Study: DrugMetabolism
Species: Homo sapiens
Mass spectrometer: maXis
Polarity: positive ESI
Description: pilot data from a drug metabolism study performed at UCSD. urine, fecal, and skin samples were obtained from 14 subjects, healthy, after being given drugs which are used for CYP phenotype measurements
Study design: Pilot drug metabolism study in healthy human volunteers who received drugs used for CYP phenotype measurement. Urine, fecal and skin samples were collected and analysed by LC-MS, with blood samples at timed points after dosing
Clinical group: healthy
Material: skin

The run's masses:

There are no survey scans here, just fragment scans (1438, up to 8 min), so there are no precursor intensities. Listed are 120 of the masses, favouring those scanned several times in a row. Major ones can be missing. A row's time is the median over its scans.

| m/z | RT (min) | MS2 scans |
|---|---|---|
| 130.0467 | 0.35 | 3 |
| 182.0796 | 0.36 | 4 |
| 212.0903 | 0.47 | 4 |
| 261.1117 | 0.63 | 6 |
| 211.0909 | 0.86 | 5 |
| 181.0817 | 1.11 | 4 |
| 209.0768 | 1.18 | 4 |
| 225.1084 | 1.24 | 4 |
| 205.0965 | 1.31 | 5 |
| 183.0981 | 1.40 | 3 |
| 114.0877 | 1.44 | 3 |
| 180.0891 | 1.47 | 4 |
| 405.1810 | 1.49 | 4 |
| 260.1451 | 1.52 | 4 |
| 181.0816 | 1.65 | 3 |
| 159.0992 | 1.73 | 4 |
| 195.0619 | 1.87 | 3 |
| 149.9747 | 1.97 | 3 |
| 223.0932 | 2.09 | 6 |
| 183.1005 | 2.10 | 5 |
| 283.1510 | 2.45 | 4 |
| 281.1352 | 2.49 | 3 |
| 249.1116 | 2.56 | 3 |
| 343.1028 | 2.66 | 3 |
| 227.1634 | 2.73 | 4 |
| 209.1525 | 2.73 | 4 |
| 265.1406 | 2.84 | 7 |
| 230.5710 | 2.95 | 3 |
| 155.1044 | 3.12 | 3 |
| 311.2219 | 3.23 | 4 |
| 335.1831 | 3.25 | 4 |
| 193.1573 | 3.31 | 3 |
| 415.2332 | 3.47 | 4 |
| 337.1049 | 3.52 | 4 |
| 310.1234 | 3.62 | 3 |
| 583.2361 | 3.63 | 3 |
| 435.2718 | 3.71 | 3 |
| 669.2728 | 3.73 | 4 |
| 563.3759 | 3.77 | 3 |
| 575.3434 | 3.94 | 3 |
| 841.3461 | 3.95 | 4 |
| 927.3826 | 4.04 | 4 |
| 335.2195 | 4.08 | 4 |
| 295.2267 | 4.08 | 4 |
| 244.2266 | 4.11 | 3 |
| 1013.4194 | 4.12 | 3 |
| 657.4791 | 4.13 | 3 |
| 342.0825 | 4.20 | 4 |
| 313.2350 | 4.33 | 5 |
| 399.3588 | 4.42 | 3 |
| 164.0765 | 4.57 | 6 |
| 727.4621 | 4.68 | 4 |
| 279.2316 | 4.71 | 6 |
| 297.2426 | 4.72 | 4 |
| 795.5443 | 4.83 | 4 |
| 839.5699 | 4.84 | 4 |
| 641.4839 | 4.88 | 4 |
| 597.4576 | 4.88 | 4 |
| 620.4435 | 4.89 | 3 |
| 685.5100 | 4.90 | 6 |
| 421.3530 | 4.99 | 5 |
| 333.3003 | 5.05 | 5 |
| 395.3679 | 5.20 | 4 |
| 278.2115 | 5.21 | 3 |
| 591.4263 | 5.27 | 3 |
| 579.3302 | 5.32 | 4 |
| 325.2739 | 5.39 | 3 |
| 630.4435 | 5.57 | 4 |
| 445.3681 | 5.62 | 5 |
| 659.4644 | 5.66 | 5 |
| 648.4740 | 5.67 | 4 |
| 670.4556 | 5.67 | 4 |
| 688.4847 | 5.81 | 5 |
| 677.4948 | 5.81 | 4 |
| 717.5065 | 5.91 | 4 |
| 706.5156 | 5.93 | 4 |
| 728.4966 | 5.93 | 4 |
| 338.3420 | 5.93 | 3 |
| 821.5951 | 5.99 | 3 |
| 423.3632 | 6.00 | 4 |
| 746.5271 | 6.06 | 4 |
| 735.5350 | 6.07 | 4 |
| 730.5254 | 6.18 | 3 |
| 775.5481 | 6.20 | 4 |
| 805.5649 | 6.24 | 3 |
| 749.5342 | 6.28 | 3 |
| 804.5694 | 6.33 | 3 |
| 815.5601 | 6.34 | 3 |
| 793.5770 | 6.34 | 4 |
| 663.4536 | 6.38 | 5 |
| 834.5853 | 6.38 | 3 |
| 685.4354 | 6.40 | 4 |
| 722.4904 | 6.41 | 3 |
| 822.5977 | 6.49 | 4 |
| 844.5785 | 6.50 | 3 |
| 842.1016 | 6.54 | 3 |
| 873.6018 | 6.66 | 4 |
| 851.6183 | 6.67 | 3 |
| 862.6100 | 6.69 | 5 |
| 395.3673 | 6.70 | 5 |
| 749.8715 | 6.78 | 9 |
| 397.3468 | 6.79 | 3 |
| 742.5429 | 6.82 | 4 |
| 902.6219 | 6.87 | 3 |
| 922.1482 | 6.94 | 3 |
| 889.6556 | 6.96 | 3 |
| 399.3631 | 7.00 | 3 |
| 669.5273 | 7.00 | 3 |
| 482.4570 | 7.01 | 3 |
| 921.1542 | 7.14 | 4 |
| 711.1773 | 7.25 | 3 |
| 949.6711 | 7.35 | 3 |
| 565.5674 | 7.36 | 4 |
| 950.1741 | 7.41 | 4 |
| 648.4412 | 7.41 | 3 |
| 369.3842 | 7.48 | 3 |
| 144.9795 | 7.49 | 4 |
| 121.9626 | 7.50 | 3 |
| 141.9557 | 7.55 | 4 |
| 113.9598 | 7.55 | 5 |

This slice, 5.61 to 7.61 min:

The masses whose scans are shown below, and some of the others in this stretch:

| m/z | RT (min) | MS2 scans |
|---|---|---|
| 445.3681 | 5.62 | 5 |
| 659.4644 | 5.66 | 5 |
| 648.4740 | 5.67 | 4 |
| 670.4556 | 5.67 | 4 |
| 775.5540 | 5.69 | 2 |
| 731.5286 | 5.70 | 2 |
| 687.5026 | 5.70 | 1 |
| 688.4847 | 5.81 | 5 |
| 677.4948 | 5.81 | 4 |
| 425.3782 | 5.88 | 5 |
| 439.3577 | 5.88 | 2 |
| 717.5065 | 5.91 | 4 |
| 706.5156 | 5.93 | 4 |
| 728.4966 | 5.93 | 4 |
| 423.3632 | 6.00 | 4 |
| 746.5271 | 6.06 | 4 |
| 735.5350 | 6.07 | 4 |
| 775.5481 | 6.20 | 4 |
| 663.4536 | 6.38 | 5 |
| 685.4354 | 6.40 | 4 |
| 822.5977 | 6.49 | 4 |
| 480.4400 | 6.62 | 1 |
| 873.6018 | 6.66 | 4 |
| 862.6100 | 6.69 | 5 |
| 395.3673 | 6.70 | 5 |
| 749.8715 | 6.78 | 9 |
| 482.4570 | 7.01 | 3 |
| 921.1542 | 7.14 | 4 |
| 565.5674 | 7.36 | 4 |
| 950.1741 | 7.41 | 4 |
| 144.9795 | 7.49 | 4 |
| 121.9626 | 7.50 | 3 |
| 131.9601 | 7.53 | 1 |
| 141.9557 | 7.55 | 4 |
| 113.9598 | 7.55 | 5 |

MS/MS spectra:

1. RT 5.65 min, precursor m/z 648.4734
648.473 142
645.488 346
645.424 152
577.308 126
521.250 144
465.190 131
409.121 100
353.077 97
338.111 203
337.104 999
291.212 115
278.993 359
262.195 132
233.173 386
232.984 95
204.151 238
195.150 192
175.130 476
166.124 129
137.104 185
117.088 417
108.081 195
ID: Low-mass fragments fit 108.081 C7H10N+.

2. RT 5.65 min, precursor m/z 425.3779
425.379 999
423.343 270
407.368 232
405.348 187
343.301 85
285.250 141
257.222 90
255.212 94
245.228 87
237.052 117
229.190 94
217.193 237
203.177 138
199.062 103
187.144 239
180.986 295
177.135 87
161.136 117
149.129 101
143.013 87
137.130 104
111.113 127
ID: Ion formula probably C30H49O+.

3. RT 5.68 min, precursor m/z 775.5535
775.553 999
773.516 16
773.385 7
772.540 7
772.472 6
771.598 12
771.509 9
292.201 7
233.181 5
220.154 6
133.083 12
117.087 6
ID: Ion formula probably C45H77NO7P+. What was isolated is the M+1 isotope of that ion.

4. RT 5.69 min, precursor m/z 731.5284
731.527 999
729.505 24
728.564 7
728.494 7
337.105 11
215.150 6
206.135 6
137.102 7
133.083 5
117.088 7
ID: Ion formula probably C38H76NaO11+. Another ion of the same compound would help confirm this.

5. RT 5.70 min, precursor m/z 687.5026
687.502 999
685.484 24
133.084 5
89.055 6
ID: Ion formula probably C36H72NaO10+. Another ion of the same compound would help confirm this.

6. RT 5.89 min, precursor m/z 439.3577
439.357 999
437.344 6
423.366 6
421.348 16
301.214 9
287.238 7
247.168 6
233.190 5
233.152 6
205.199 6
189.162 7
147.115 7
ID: Ion formula probably C30H47O2+. Confidence 0.87.
Annotated peaks: 439.357 = precursor; 421.348 = C30H45O+ (H2O lost); 301.214 = C20H29O2+ (C10H18 lost); 287.238 = C20H31O+ (C10H16O lost); 247.168 = C16H23O2+ (C14H24 lost); 233.190 = C16H25O+; 233.152 = C15H21O2+; 189.162 = C14H21+; 147.115 = C11H15+

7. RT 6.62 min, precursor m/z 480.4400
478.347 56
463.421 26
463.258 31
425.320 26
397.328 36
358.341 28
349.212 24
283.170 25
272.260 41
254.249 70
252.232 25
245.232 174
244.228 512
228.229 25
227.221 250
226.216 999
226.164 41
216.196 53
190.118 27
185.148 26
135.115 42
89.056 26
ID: The ion is C30H58NO3+. Confidence 0.98.
Annotated peaks: 272.260 = C16H34NO2+; 254.249 = C16H32NO+; 244.228 = C14H30NO2+; 226.216 = C14H28NO+; 216.196 = C12H26NO2+; 135.115 = C10H15+

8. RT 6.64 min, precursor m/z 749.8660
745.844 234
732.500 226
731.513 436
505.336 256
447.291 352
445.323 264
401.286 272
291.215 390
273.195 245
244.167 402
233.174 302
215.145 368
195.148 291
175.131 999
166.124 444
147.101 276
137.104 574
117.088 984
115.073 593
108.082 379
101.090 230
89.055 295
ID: Low-mass fragments fit 108.082 C7H10N+.

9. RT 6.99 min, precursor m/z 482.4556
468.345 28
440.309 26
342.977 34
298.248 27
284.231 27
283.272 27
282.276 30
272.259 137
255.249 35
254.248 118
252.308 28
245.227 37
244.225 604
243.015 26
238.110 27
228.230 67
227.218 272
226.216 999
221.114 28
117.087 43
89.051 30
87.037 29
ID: Ion C30H60NO3+, likely [M+H]+ of C30H59NO3; structure open. Confidence 0.95. Class: Fatty Acyls.
Candidates for C30H59NO3 [M+H]+, with the chance of each: CCCCCCCCCCCCCCCC(=O)OCCNC(=O)CCCCCCCCCCC (in silico) (0.16); something else (0.84)
Annotated peaks: 272.259 = C16H34NO2+; 254.248 = C16H32NO+; 244.225 = C14H30NO2+; 228.230 = C14H30NO+; 226.216 = C14H28NO+

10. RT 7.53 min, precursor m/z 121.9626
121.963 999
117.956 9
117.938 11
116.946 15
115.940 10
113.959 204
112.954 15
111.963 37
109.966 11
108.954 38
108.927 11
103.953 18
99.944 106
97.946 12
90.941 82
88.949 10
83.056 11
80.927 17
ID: Likely inorganic or metal-containing ion. Confidence 0.80.

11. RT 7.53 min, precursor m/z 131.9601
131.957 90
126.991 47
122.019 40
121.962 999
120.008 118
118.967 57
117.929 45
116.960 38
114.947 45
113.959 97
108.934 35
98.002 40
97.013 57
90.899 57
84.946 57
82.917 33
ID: Likely inorganic or metal-containing ion. A better scan would help confirm this. Confidence 0.78.

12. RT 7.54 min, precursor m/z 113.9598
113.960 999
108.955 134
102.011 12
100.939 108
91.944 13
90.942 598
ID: Likely inorganic or metal-containing ion. Confidence 0.80.

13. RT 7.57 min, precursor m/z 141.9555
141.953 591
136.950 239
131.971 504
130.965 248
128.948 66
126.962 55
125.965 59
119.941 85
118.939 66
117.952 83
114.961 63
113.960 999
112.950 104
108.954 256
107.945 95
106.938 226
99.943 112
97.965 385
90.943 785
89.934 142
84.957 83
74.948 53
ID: Likely inorganic or metal-containing ion. Confidence 0.80.

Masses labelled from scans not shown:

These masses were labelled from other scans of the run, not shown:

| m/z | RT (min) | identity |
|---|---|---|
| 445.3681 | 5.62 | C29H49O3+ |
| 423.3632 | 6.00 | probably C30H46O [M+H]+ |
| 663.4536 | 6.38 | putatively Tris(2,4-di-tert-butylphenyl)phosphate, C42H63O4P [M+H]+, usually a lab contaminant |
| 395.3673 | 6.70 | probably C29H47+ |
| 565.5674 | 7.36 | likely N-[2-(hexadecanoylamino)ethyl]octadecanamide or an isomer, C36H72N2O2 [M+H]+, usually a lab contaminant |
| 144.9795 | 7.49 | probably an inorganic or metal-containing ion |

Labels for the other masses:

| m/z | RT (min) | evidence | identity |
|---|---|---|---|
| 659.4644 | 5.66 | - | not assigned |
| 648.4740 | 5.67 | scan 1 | not assigned |
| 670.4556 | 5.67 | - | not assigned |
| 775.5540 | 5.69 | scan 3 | perhaps an isotope peak of C45H77NO7P+ |
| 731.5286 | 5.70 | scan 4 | tentatively C38H76NaO11+ |
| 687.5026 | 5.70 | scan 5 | tentatively C36H72NaO10+ |
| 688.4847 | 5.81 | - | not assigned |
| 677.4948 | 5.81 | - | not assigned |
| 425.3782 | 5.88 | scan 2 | tentatively C30H49O+ |
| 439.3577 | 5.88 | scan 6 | tentatively C30H47O2+ |
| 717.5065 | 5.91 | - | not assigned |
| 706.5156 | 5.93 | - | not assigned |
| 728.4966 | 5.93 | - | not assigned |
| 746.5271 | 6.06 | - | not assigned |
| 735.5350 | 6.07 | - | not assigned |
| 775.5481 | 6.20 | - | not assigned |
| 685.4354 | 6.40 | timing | probably [M+Na]+ of the molecule that gives 663.4536 (putatively Tris(2,4-di-tert-butylphenyl)phosphate), usually a lab contaminant |
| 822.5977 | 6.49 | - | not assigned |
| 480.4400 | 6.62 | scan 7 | C30H58NO3+ |
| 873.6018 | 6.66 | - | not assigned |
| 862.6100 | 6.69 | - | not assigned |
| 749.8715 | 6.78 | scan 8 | not assigned |
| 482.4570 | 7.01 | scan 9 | probably C30H59NO3 [M+H]+ |
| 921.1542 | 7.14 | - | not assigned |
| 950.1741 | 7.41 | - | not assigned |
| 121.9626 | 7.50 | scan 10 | probably an inorganic or metal-containing ion |
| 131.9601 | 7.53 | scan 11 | probably an inorganic or metal-containing ion |
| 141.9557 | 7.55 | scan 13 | probably an inorganic or metal-containing ion |
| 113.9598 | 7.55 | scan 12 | probably an inorganic or metal-containing ion |

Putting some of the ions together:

- At 6.38 min, 2 masses probably come from one molecule, putatively Tris(2,4-di-tert-butylphenyl)phosphate (C42H63O4P), usually a lab contaminant: 663.4536 [M+H]+ and 685.4354 [M+Na]+.